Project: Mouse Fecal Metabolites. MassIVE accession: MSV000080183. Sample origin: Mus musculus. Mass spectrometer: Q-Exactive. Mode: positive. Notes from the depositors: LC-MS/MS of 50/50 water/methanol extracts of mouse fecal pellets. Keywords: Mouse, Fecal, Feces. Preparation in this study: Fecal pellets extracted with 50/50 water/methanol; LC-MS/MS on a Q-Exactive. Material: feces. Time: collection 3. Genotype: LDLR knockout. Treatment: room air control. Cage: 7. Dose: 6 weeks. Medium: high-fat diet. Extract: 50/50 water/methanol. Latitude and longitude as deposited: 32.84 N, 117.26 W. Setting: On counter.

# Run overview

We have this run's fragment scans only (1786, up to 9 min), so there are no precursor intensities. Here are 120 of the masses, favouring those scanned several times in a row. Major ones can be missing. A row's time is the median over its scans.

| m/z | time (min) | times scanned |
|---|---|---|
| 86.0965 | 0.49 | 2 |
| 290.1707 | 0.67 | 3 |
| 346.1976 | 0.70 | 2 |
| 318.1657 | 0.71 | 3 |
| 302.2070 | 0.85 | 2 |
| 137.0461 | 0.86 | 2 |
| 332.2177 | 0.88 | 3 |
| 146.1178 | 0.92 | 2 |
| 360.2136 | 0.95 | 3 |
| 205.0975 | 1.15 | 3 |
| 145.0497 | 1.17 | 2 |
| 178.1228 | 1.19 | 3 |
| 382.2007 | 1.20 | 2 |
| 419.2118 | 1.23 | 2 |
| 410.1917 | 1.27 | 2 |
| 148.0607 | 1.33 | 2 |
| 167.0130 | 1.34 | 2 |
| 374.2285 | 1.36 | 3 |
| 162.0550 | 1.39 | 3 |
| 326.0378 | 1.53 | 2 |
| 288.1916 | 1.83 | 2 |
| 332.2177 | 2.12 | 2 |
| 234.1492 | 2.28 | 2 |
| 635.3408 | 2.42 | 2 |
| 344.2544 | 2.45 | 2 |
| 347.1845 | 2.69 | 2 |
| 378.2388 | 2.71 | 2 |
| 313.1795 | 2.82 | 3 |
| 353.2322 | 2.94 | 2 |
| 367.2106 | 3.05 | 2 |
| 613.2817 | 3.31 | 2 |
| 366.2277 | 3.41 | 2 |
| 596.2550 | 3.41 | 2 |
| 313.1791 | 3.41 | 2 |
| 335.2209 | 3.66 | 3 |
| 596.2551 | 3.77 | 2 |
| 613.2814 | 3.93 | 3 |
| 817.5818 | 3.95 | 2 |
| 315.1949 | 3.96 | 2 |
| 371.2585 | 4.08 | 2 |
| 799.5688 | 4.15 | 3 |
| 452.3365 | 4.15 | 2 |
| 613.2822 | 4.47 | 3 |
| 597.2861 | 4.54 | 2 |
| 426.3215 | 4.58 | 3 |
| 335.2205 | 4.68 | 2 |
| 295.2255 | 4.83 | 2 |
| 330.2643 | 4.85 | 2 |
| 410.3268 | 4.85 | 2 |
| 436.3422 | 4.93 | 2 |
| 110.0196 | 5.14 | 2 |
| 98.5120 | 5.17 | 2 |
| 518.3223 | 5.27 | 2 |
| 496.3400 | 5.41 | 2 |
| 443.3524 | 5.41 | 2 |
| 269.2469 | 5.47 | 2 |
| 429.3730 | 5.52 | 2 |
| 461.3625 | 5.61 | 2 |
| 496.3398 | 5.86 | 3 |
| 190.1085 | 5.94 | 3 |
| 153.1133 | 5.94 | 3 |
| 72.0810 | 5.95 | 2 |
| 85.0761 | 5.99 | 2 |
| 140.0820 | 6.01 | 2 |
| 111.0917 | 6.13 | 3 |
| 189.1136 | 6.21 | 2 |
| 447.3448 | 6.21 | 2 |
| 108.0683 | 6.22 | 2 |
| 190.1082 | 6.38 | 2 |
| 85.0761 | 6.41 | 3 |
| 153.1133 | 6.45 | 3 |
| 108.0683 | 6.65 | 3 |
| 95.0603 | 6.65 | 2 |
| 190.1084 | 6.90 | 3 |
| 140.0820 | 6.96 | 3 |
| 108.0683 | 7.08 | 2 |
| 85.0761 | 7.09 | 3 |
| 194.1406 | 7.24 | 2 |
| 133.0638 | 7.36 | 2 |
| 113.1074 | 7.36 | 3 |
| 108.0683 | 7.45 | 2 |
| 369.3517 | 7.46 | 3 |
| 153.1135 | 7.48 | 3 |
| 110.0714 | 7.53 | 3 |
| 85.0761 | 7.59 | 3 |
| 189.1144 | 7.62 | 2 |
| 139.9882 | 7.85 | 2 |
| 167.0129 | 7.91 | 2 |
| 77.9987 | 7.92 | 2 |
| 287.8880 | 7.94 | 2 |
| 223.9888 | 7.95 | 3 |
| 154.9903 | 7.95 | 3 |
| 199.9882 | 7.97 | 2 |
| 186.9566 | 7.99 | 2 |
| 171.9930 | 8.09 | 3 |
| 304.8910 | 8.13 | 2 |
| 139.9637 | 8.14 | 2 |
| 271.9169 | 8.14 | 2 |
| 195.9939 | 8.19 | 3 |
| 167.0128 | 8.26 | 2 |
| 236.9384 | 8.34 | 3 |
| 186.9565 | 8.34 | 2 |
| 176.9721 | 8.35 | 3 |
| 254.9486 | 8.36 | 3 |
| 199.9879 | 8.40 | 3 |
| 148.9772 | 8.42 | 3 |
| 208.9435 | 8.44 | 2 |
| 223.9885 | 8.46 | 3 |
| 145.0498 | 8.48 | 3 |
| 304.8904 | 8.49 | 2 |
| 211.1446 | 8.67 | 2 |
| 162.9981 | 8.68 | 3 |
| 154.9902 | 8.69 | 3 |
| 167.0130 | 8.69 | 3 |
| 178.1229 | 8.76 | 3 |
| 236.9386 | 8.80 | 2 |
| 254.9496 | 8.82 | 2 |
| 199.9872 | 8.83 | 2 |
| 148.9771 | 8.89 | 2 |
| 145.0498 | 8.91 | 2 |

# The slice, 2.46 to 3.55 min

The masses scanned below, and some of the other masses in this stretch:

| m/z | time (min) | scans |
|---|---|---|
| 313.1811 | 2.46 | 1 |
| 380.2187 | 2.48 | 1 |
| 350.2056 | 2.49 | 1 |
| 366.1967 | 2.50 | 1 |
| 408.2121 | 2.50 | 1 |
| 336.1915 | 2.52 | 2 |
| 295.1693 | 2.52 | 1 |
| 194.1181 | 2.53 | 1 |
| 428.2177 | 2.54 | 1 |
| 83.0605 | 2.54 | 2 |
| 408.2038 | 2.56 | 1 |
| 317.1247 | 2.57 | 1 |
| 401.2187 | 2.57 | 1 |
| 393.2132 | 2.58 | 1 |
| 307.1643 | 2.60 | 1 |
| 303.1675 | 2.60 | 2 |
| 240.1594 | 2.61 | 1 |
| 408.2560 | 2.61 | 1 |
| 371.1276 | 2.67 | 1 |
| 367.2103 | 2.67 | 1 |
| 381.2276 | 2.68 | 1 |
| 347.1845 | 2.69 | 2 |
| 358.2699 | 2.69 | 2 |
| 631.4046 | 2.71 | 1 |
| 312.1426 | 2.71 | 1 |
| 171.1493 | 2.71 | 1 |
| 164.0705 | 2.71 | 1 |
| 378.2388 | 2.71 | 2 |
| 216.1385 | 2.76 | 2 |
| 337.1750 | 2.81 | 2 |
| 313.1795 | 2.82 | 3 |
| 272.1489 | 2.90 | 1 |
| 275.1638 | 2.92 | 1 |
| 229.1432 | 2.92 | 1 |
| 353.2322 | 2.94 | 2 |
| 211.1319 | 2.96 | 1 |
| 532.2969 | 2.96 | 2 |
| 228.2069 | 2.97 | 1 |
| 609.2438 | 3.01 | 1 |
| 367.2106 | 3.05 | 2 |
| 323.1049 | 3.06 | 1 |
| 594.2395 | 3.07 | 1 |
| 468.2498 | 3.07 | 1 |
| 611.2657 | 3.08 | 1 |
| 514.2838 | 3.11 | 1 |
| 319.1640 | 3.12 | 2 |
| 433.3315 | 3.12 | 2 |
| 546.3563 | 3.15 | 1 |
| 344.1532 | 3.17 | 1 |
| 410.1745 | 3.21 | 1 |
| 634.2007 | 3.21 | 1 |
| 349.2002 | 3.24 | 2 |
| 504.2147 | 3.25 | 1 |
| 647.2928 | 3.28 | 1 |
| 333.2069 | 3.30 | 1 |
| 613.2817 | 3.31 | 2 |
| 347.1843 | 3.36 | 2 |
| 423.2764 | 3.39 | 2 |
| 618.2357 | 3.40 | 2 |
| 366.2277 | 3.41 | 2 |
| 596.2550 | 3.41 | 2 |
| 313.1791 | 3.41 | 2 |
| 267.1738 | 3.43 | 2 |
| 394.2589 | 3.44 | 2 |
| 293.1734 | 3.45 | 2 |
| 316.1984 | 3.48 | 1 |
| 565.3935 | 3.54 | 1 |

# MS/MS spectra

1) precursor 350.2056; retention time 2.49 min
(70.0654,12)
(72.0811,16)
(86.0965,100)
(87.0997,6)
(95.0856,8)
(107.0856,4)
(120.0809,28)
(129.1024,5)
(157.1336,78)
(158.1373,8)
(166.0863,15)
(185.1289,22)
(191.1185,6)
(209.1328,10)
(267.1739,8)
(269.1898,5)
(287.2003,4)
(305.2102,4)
Likely formula C18H27N3O4 ([M+H]+, ion C18H28N3O4+). Likely class: Polypeptides.
Candidates for C18H27N3O4 [M+H]+, with the chance of each:
- Ala-Ile-Phe, CCC(C)C(NC(=O)C(C)N)C(=O)NC(Cc1ccccc1)C(=O)O, p=8%
- Leu-Ala-Phe, CC(C)CC(N)C(=O)NC(C)C(=O)NC(Cc1ccccc1)C(=O)O, p=5%
- something else, p=87%
Peaks:
- 70.0654: C4H8N+
- 72.0811: C4H10N+
- 86.0965: C5H12N+
- 95.0856: C7H11+
- 107.0856: C8H11+
- 120.0809: C8H10N+
- 129.1024: C6H13N2O+
- 157.1336: C8H17N2O+
- 166.0863: C9H12NO2+
- 185.1289: C9H17N2O2+
- 191.1185: C11H15N2O+
- 209.1328: C16H17+

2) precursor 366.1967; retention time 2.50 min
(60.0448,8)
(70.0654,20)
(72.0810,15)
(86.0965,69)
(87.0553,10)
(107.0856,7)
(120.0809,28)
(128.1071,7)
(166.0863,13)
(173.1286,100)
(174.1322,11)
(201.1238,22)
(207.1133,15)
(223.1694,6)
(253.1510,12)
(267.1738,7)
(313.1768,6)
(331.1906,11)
By mass alone: 120.0809 C8H10N+, 107.0856 C8H11+, 87.0553 C3H7N2O+, 86.0965 C5H12N+, 72.0810 C4H10N+, 70.0654 C4H8N+, 60.0448 C2H6NO+. Often a marker: 120.0809 (phenylalanine immonium), 86.0965 (leucine or isoleucine immonium), 70.0654 (proline immonium); isomers are possible. Ranked ion formulas (unconfirmed): C17H28N5O2S+, score 0.09.

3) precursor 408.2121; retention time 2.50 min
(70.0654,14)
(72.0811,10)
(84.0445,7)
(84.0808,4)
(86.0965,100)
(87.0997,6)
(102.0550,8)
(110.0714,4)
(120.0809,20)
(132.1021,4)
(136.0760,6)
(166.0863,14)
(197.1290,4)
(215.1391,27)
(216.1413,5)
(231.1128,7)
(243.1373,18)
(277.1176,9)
[M+H]+ of C20H29N3O6; a weak lead is Ile-Glu-Phe, CCC(C)C(N)C(=O)NC(CCC(=O)O)C(=O)NC(Cc1ccccc1)C(=O)O or something close to it.
Candidates for C20H29N3O6 [M+H]+, with the chance of each:
- Ile-Glu-Phe, CCC(C)C(N)C(=O)NC(CCC(=O)O)C(=O)NC(Cc1ccccc1)C(=O)O, p=34%
- Leu-Glu-Phe, CC(C)CC(N)C(=O)NC(CCC(=O)O)C(=O)NC(Cc1ccccc1)C(=O)O, p=9%
- Glu-Ile-Phe, CCC(C)C(NC(=O)C(N)CCC(=O)O)C(=O)NC(Cc1ccccc1)C(=O)O, p=4%
- something else, p=53%
Peaks:
- 70.0654: C4H8N+
- 72.0811: C4H10N+
- 84.0445: C4H6NO+
- 84.0808: C5H10N+
- 86.0965: C5H12N+
- 102.0550: C4H8NO2+
- 110.0714: C5H8N3+
- 120.0809: C8H10N+
- 132.1021: C6H14NO2+
- 136.0760: C8H10NO+
- 166.0863: C9H12NO2+
- 197.1290: C10H17N2O2+
- 215.1391: C10H19N2O3+
- 231.1128: C13H15N2O2+
- 243.1373: C16H19O2+
- 277.1176: C14H17N2O4+

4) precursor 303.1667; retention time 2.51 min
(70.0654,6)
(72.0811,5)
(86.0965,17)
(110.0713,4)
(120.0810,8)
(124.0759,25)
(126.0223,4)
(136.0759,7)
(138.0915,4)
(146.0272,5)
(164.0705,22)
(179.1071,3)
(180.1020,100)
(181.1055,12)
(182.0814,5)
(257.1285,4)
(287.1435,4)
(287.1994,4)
By mass alone: 120.0810 C8H10N+, 86.0965 C5H12N+, 70.0654 C4H8N+. Often a marker: 86.0965 (leucine or isoleucine immonium); isomers are possible.

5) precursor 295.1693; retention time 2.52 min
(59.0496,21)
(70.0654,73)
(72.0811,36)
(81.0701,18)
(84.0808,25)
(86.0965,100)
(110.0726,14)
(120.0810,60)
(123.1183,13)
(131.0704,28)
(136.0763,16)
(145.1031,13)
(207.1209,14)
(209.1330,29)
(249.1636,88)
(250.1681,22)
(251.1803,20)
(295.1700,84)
Losses from the precursor: CO2 to 251.1803, CH2O2 to 249.1636. By mass alone: 120.0810 C8H10N+, 86.0965 C5H12N+, 84.0808 C5H10N+, 81.0701 C6H9+, 72.0811 C4H10N+, 70.0654 C4H8N+, 59.0496 C3H7O+. Often a marker: 120.0810 (phenylalanine immonium), 86.0965 (leucine or isoleucine immonium), 84.0808 (lysine or pipecolate immonium); isomers are possible. Ranked ion formulas (unconfirmed): C12H27N2O4S+, score 0.08.

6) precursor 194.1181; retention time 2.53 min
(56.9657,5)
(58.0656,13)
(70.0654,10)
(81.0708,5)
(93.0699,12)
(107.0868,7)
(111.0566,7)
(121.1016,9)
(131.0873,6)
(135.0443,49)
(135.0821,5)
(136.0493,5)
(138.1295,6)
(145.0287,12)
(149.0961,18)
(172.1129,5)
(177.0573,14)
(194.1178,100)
Likely formula C11H15NO2 ([M+H]+, ion C11H16NO2+).
Peaks:
- 58.0656: C3H8N+
- 70.0654: C4H8N+
- 81.0708: C6H9+
- 93.0699: C7H9+
- 107.0868: C8H11+ (C3H5NO2 lost)
- 121.1016: C9H13+ (C2H3NO2 lost)
- 135.0443: C8H7O2+ (C3H9N lost)
- 149.0961: C10H13O+ (CH3NO lost)
- 194.1178: precursor

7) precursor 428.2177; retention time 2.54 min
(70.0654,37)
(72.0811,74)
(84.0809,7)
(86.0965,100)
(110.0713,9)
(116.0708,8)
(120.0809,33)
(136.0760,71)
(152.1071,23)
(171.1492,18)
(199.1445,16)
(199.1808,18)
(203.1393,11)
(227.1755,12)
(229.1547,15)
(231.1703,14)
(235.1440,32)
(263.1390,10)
Likely formula C23H29N3O5 ([M+H]+, ion C23H30N3O5+).
Candidates for C23H29N3O5 [M+H]+, with the chance of each:
- Val-Tyr-Phe, CC(C)C(N)C(=O)NC(Cc1ccc(O)cc1)C(=O)NC(Cc1ccccc1)C(=O)O, p=13%
- something else, p=87%
Peaks:
- 70.0654: C4H8N+
- 72.0811: C4H10N+
- 84.0809: C5H10N+
- 86.0965: C5H12N+
- 110.0713: C5H8N3+
- 116.0708: C5H10NO2+
- 120.0809: C8H10N+
- 136.0760: C8H10NO+
- 152.1071: C9H14NO+
- 171.1492: C9H19N2O+
- 199.1445: C10H19N2O2+
- 199.1808: C11H23N2O+
- 203.1393: C9H19N2O3+
- 227.1755: C12H23N2O2+
- 229.1547: C11H21N2O3+
- 231.1703: C11H23N2O3+
- 235.1440: C13H19N2O2+
- 263.1390: C14H19N2O3+

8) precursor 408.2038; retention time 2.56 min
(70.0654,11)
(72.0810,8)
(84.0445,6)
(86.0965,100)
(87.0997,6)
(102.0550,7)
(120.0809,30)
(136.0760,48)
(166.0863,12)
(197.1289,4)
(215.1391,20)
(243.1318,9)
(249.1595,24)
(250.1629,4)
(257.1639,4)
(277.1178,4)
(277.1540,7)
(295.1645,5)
Tentative composition C21H30NO7+. This spectrum alone may not be enough to confirm it.
Peaks:
- 166.0863: C9H12NO2+

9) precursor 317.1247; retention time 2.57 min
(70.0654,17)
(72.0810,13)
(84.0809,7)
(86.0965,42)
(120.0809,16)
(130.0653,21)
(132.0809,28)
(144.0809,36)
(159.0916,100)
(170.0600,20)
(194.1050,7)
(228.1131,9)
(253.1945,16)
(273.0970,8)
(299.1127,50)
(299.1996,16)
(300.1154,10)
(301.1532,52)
Tentative composition C15H17N4O4+.
Peaks:
- 70.0654: C4H8N+
- 72.0810: C4H10N+
- 84.0809: C5H10N+
- 86.0965: C5H12N+
- 120.0809: C8H10N+
- 130.0653: C9H8N+
- 132.0809: C9H10N+
- 144.0809: C10H10N+
- 159.0916: C10H11N2+
- 170.0600: C11H8NO+
- 228.1131: C13H14N3O+ (C2H3NO3 lost)
- 273.0970: C13H13N4O3+ (C2H4O lost)
- 299.1127: C15H15N4O3+ (H2O lost)

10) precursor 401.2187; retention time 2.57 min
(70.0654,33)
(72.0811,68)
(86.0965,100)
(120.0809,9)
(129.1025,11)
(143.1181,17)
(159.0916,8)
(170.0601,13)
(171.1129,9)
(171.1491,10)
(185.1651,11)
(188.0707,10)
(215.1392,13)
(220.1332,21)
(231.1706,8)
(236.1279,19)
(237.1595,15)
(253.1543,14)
[M+H]+ of C21H28N4O4; a weak lead is CC(C)C(NC(=O)C1CCCN1C(=O)C(N)Cc1c[nH]c2ccccc12)C(=O)O or something close to it. A better scan would help confirm this.
Candidates for C21H28N4O4 [M+H]+, with the chance of each:
- CC(C)C(NC(=O)C1CCCN1C(=O)C(N)Cc1c[nH]c2ccccc12)C(=O)O, p=39%
- CC(C)C(NC(=O)C(N)Cc1c[nH]c2ccccc12)C(=O)N1CCCC1C(=O)O, p=3%
- something else, p=58%
Peaks:
- 70.0654: C4H8N+
- 72.0811: C4H10N+
- 86.0965: C5H12N+
- 120.0809: C8H10N+
- 129.1025: C6H13N2O+
- 143.1181: C7H15N2O+
- 159.0916: C10H11N2+
- 170.0601: C11H8NO+
- 171.1129: C8H15N2O2+
- 171.1491: C9H19N2O+
- 185.1651: C10H21N2O+
- 188.0707: C11H10NO2+
- 215.1392: C10H19N2O3+
- 220.1332: C13H18NO2+
- 231.1706: C11H23N2O3+
- 236.1279: C13H18NO3+
- 237.1595: C13H21N2O2+
- 253.1543: C13H21N2O3+

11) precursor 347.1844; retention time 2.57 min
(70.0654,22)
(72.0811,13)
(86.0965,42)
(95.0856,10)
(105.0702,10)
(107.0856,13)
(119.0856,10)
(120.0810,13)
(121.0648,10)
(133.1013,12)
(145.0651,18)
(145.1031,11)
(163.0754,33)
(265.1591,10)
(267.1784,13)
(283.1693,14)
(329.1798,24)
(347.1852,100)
Losses from the precursor: CH2O2 + H2O to 283.1693. By mass alone: 133.1013 C10H13+, 120.0810 C8H10N+, 119.0856 C9H11+, 107.0856 C8H11+, 105.0702 C8H9+, 95.0856 C7H11+, 86.0965 C5H12N+, 72.0811 C4H10N+, 70.0654 C4H8N+. Often a marker: 120.0810 (phenylalanine immonium), 86.0965 (leucine or isoleucine immonium), 70.0654 (proline immonium); isomers are possible.

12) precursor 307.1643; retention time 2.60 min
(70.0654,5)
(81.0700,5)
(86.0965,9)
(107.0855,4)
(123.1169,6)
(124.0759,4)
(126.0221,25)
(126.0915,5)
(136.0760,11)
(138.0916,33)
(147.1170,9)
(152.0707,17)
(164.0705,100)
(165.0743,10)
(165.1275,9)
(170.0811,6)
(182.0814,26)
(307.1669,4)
Tentative composition C14H24N2NaO4+. Another ion of the same compound would help confirm this.
Peaks:
- 70.0654: C4H8N+
- 81.0700: C6H9+
- 86.0965: C5H12N+
- 123.1169: C9H15+
- 126.0915: C7H12NO+
- 136.0760: C8H10NO+
- 138.0916: C8H12NO+
- 147.1170: C11H15+
- 152.0707: C8H10NO2+
- 164.0705: C9H10NO2+
- 165.1275: C11H17O+
- 170.0811: C8H12NO3+
- 182.0814: C9H12NO3+

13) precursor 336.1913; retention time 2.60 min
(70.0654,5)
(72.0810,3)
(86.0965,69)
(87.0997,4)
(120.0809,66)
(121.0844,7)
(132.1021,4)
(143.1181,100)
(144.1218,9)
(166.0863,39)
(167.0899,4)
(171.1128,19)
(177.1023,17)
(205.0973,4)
[M+H]+ of C17H25N3O4; a weak lead is Gly-Leu-Phe, CC(C)CC(NC(=O)CN)C(=O)NC(Cc1ccccc1)C(=O)O or something close to it. Likely class: Carboxylic acids and derivatives.
Candidates for C17H25N3O4 [M+H]+, with the chance of each:
- Gly-Leu-Phe, CC(C)CC(NC(=O)CN)C(=O)NC(Cc1ccccc1)C(=O)O, p=29%
- Gly-Phe-Leu, CC(C)CC(NC(=O)C(Cc1ccccc1)NC(=O)CN)C(=O)O, p=5%
- Gly-Phe-Ile, CCC(C)C(NC(=O)C(Cc1ccccc1)NC(=O)CN)C(=O)O, p=5%
- Gly-Ile-Phe, CCC(C)C(NC(=O)CN)C(=O)NC(Cc1ccccc1)C(=O)O, p=5%
- something else, p=56%
Peaks:
- 70.0654: C4H8N+
- 86.0965: C5H12N+
- 120.0809: C8H10N+
- 143.1181: C7H15N2O+
- 166.0863: C9H12NO2+
- 171.1128: C8H15N2O2+
- 177.1023: C10H13N2O+
- 205.0973: C11H13N2O2+

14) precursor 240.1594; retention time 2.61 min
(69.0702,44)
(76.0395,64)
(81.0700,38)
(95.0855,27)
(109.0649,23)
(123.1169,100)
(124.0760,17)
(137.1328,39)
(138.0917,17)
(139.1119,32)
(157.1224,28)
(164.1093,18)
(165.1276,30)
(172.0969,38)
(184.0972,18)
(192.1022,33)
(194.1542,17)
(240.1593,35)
Likely formula C13H21NO3 ([M+H]+, ion C13H22NO3+). Likely class: Carboxylic acids and derivatives.
Candidates for C13H21NO3 [M+H]+, with the chance of each:
- CC(C)=CCCC(C)=CCC(=O)NCC(=O)O (in silico), p=10%
- C=C(C)C(CC=C(C)C)CC(=O)NCC(=O)O (in silico), p=4%
- something else, p=86%
Peaks:
- 69.0702: C5H9+
- 76.0395: C2H6NO2+
- 81.0700: C6H9+
- 95.0855: C7H11+
- 109.0649: C7H9O+
- 123.1169: C9H15+
- 124.0760: C7H10NO+
- 137.1328: C10H17+
- 138.0917: C8H12NO+
- 139.1119: C9H15O+
- 157.1224: C9H17O2+ (C4H5NO lost)
- 165.1276: C11H17O+ (C2H5NO2 lost)
- 172.0969: C8H14NO3+ (C5H8 lost)
- 184.0972: C9H14NO3+ (C4H8 lost)
- 192.1022: C11H14NO2+
- 194.1542: C12H20NO+ (CH2O2 lost)
- 240.1593: precursor

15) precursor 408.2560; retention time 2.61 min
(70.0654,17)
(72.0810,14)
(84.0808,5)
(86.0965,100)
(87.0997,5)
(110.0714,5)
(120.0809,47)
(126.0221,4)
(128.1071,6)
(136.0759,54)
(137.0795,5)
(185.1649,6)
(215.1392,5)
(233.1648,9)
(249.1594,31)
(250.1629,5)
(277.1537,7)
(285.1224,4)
By mass alone: 120.0809 C8H10N+, 86.0965 C5H12N+, 72.0810 C4H10N+, 70.0654 C4H8N+. Often a marker: 120.0809 (phenylalanine immonium), 86.0965 (leucine or isoleucine immonium), 70.0654 (proline immonium); isomers are possible.

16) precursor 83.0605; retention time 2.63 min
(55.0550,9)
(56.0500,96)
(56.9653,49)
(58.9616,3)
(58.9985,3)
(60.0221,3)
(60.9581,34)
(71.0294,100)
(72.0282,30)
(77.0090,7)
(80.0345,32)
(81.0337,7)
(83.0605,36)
Composition C4H7N2+; not identified further. A better scan would help confirm this. Much of the strong signal is not assigned to this ion.

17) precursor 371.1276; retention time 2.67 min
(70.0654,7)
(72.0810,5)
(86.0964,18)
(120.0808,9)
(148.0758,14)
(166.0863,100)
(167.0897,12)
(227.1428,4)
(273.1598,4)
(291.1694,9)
By mass alone: 120.0808 C8H10N+, 86.0964 C5H12N+, 72.0810 C4H10N+, 70.0654 C4H8N+. Often a marker: 86.0964 (leucine or isoleucine immonium); isomers are possible. Ranked ion formulas (unconfirmed): C16H23N2O6S+, score 0.16.

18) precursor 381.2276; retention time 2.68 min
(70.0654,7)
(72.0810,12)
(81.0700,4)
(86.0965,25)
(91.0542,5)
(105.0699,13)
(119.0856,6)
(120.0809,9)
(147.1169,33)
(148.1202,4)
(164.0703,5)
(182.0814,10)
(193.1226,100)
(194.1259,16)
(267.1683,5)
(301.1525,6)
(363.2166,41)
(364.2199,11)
Losses from the precursor: H2O to 363.2166. Ranked ion formulas (unconfirmed): C22H29N4O2+, score 0.53. If right, neutral C22H28N4O2, [M+H]+. If C22H29N4O2+: fragments: 363.2166 C22H27N4O+, 193.1226 C12H17O2+, 164.0703 C9H10NO2+, 147.1169 C11H15+, 120.0809 C8H10N+, 119.0856 C9H11+, 105.0699 C8H9+, 91.0542 C7H7+, 86.0965 C5H12N+, 72.0810 C4H10N+, 70.0654 C4H8N+.

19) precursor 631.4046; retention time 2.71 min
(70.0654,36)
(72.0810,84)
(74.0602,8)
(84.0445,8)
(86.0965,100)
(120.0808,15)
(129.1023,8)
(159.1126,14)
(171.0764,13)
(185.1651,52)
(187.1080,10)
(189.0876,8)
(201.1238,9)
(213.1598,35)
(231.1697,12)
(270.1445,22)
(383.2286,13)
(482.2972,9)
[M+H]+ of C29H54N6O9; a weak lead is CC(C)CC(N)C(=O)NC(C(=O)NC(C(=O)NC(C(=O)NC(CO)C(=O)NC(CC(C)C)C(=O)O)C(C)C)C(C)O)C(C)C or something close to it.
Peaks:
- 70.0654: C4H8N+
- 72.0810: C4H10N+
- 74.0602: C3H8NO+
- 84.0445: C4H6NO+
- 86.0965: C5H12N+
- 120.0808: C8H10N+
- 129.1023: C6H13N2O+
- 159.1126: C7H15N2O2+
- 171.0764: C7H11N2O3+
- 185.1651: C10H21N2O+
- 187.1080: C8H15N2O3+
- 201.1238: C9H17N2O3+
- 213.1598: C11H21N2O2+
- 231.1697: C11H23N2O3+
- 270.1445: C12H20N3O4+
- 482.2972: C23H40N5O6+

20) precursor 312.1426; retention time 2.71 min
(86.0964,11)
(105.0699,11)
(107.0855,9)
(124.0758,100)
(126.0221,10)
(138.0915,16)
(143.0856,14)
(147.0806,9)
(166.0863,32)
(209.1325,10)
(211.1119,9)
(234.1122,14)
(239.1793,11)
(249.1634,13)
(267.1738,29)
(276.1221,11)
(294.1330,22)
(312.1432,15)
Tentative composition C15H22NO6+.
Candidates for C15H21NO6 [M+H]+, with the chance of each:
- Domoic acid, CC(=CC=CC(C)C(=O)O)C1CNC(C(=O)O)C1CC(=O)O, p=22%
- something else, p=78%
Peaks:
- 86.0964: C5H12N+
- 105.0699: C8H9+
- 107.0855: C8H11+
- 124.0758: C7H10NO+
- 138.0915: C8H12NO+
- 143.0856: C11H11+
- 147.0806: C10H11O+
- 166.0863: C9H12NO2+
- 234.1122: C13H16NO3+ (C2H6O3 lost)
- 276.1221: C15H18NO4+ (2 H2O lost)
- 294.1330: C15H20NO5+ (H2O lost)
- 312.1432: precursor

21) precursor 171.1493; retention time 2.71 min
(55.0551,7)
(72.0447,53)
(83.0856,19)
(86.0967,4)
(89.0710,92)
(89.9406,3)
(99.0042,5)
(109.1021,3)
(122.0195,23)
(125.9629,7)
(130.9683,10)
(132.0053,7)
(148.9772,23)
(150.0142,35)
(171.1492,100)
Tentatively 3-Cyclohexyl-1,1-dimethylurea, CN(C)C(=O)NC1CCCCC1 (C9H18N2O, [M+H]+).
Candidates for C9H18N2O [M+H]+, with the chance of each:
- 3-Cyclohexyl-1,1-dimethylurea, CN(C)C(=O)NC1CCCCC1, p=62%
- something else, p=38%
Peaks:
- 55.0551: C4H7+
- 72.0447: C3H6NO+ (C6H13N lost)
- 83.0856: C6H11+ (C3H8N2O lost)
- 86.0967: C5H12N+ (C4H7NO lost)
- 89.0710: C3H9N2O+ (C6H10 lost)
- 171.1492: precursor

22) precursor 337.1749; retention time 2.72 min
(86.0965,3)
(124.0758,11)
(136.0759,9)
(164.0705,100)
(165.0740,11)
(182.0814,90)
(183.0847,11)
Likely formula C17H24N2O5 ([M+H]+, ion C17H25N2O5+). A better scan would help confirm this.
Peaks:
- 124.0758: C7H10NO+
- 136.0759: C8H10NO+
- 164.0705: C9H10NO2+
- 182.0814: C9H12NO3+

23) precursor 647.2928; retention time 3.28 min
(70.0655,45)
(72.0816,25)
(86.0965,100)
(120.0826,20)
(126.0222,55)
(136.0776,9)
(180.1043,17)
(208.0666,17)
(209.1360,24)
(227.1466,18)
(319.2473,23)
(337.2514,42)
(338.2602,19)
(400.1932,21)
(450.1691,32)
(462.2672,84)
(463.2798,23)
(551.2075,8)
By mass alone: 86.0965 C5H12N+, 72.0816 C4H10N+, 70.0655 C4H8N+. Often a marker: 86.0965 (leucine or isoleucine immonium), 70.0655 (proline immonium); isomers are possible.

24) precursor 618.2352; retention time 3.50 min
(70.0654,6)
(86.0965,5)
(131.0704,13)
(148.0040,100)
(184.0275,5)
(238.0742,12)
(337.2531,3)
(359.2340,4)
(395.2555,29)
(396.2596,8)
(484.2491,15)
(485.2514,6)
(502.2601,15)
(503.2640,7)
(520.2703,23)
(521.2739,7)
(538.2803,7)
[M+Na]+ of C26H45NO10S2; a weak lead is CC(CCC(=O)NCCS(=O)(=O)O)C1CCC2C3C(OS(=O)(=O)O)C(O)C4CC(O)CCC4(C)C3CCC12C or something close to it. Likely class: Steroids and steroid derivatives.
Peaks:
- 70.0654: C4H8N+
- 86.0965: C5H12N+
- 131.0704: C6H11O3+
- 184.0275: C4H10NO5S+
- 238.0742: C8H16NO5S+
- 520.2703: C26H43NNaO6S+ (H2O4S lost)
- 538.2803: C26H45NNaO7S+ (SO3 lost)

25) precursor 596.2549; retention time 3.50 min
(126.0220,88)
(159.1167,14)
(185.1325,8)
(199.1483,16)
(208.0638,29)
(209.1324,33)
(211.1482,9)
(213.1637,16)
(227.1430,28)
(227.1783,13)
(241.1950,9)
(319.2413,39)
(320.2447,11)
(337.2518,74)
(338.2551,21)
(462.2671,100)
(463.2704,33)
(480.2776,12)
Appears at about the same time as scan 24, and the two masses fit one molecule, C26H45NO10S2, as [M+Na]+ there and [M+H]+ here. From this scan alone: [M+H]+ of C26H45NO10S2; a weak lead is 3-Sulfocholyltaurine, CC(CCC(=O)NCCS(=O)(=O)O)C1CCC2C3C(O)CC4CC(OS(=O)(=O)O)CCC4(C)C3CC(O)C12C or something close to it. Likely class: Steroids and steroid derivatives.
Candidates for C26H45NO10S2 [M+H]+, with the chance of each:
- 3-Sulfocholyltaurine, CC(CCC(=O)NCCS(=O)(=O)O)C1CCC2C3C(O)CC4CC(OS(=O)(=O)O)CCC4(C)C3CC(O)C12C, p=40%
- CC(CCC(=O)NCCS(=O)(=O)O)C1CCC2C3C(OS(=O)(=O)O)CC4CC(O)CCC4(C)C3CC(O)C12C, p=13%
- CC(CCC(=O)NCCS(=O)(=O)O)C1CCC2C3C(OS(=O)(=O)O)C(O)C4CC(O)CCC4(C)C3CCC12C, p=6%
- something else, p=41%
Peaks:
- 126.0220: C2H8NO3S+
- 159.1167: C12H15+
- 185.1325: C14H17+
- 199.1483: C15H19+
- 208.0638: C7H14NO4S+
- 209.1324: C16H17+
- 211.1482: C16H19+
- 213.1637: C16H21+
- 227.1430: C16H19O+
- 227.1783: C17H23+
- 241.1950: C18H25+
- 319.2413: C24H31+
- 337.2518: C24H33O+

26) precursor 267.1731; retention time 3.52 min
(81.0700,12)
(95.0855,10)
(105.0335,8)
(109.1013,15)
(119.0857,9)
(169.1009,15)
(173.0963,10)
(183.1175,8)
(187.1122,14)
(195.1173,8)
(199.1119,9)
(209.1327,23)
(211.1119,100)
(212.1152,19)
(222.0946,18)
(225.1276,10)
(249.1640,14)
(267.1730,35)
Tentatively Methyltrienolone, CC1(O)CCC2C3CCC4=CC(=O)CCC4=C3C=CC21C (C19H24O2, [M+H-H2O]+).
Candidates, with the chance of each:
- Methyltrienolone, CC1(O)CCC2C3CCC4=CC(=O)CCC4=C3C=CC21C as [M+H-H2O]+, p=58%
- CC1CC=C2C3=C(CCC21)C1(C)CCC(=O)C=C1C=C3 as [M+H]+, p=3%
- something else, p=39%
Peaks:
- 81.0700: C6H9+
- 95.0855: C7H11+
- 105.0335: C7H5O+
- 109.1013: C8H13+
- 119.0857: C9H11+
- 169.1009: C13H13+ (C6H10O lost)
- 173.0963: C12H13O+ (C7H10 lost)
- 183.1175: C14H15+ (C5H8O lost)
- 187.1122: C13H15O+ (C6H8 lost)
- 195.1173: C15H15+ (C4H8O lost)
- 199.1119: C14H15O+ (C5H8 lost)
- 209.1327: C16H17+ (C3H6O lost)
- 211.1119: C15H15O+ (C4H8 lost)
- 225.1276: C16H17O+ (C3H6 lost)
- 249.1640: C19H21+ (H2O lost)
- 267.1730: precursor

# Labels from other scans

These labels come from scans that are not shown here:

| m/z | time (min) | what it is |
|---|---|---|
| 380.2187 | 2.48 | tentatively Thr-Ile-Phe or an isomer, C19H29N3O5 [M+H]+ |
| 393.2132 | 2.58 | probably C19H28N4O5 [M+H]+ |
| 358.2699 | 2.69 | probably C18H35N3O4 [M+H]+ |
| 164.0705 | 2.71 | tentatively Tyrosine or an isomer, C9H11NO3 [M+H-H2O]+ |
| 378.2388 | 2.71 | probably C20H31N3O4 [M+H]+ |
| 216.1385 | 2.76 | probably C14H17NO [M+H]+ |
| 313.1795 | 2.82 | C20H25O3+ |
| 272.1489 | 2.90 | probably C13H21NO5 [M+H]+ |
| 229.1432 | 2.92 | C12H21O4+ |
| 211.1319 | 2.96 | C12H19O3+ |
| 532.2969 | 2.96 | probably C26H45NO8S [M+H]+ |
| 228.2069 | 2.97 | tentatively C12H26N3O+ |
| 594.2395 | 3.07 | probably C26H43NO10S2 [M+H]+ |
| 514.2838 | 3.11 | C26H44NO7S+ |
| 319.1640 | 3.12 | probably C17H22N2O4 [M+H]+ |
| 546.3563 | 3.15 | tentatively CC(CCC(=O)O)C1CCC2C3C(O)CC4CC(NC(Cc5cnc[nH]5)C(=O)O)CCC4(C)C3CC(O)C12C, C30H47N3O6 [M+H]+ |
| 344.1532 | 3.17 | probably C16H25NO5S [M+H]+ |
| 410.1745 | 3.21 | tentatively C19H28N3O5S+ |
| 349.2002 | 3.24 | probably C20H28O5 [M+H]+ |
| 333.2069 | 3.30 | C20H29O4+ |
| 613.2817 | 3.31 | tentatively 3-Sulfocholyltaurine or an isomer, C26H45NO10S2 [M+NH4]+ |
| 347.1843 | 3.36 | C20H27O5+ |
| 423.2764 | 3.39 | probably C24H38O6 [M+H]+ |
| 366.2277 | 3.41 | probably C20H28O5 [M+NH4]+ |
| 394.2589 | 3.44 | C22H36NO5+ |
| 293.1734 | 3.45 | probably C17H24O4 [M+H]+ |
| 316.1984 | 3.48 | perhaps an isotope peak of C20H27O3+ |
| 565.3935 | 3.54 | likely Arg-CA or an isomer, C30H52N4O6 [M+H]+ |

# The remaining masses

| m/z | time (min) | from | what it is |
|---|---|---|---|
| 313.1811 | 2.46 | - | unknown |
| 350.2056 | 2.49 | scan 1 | probably C18H27N3O4 [M+H]+ |
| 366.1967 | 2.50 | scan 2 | unknown |
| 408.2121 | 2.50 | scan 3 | tentatively Ile-Glu-Phe or an isomer, C20H29N3O6 [M+H]+ |
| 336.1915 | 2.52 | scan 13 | tentatively Gly-Leu-Phe or an isomer, C17H25N3O4 [M+H]+ |
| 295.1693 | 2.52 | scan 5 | unknown |
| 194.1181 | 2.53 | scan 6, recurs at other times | probably C11H15NO2 [M+H]+ (perhaps background, or a peak's tail) |
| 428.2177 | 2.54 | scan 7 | probably C23H29N3O5 [M+H]+ |
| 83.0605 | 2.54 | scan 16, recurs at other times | probably C4H7N2+ (the spectrum may be mixed) (perhaps background, or a peak's tail) |
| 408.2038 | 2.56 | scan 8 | tentatively C21H30NO7+ |
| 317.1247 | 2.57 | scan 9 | tentatively C15H17N4O4+ |
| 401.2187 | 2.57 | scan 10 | tentatively CC(C)C(NC(=O)C1CCCN1C(=O)C(N)Cc1c[nH]c2ccccc12)C(=O)O or an isomer, C21H28N4O4 [M+H]+ |
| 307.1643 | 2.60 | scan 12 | tentatively C14H24N2NaO4+ |
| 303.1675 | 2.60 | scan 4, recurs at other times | unknown (perhaps background, or a peak's tail) |
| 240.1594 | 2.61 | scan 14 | probably C13H21NO3 [M+H]+ |
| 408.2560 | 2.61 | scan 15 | unknown |
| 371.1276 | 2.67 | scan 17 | unknown |
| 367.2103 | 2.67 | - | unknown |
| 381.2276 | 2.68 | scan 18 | unknown |
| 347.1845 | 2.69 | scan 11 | unknown |
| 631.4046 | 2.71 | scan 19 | tentatively CC(C)CC(N)C(=O)NC(C(=O)NC(C(=O)NC(C(=O)NC(CO)C(=O)NC(CC(C)C)C(=O)O)C(C)C)C(C)O)C(C)C or an isomer, C29H54N6O9 [M+H]+ |
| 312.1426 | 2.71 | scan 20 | tentatively C15H22NO6+ |
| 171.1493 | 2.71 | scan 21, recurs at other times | tentatively 3-Cyclohexyl-1,1-dimethylurea, C9H18N2O [M+H]+ (perhaps background, or a peak's tail) |
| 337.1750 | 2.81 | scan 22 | probably C17H24N2O5 [M+H]+ |
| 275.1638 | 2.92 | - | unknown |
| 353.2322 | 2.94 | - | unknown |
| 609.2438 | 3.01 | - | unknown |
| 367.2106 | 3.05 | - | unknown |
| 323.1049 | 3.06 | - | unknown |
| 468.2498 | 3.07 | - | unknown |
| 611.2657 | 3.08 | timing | probably [M+NH4]+ of the molecule that gives 594.2395 (C26H43NO10S2) |
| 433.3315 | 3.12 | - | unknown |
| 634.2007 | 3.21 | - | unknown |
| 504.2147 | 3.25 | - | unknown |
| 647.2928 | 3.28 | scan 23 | unknown |
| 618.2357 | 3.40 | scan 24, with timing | tentatively CC(CCC(=O)NCCS(=O)(=O)O)C1CCC2C3C(OS(=O)(=O)O)C(O)C4CC(O)CCC4(C)C3CCC12C or an isomer, C26H45NO10S2 [M+Na]+, though it may just be [M+Na]+ of the molecule that gives 596.2550 (tentatively 3-Sulfocholyltaurine or an isomer) |
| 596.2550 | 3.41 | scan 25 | tentatively 3-Sulfocholyltaurine or an isomer, C26H45NO10S2 [M+H]+ |
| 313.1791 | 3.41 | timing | probably [M+H-2H2O]+ of the molecule that gives 366.2277 (C20H28O5) |
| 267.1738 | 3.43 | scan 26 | tentatively Methyltrienolone, C19H24O2 [M+H-H2O]+ |

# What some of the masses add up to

- At 3.07 min, 2 masses probably come from one molecule, C26H43NO10S2: 594.2395 [M+H]+ and 611.2657 [M+NH4]+.
- At 3.41 min, 2 masses probably come from one molecule, C20H28O5: 366.2277 [M+NH4]+ and 313.1791 [M+H-2H2O]+.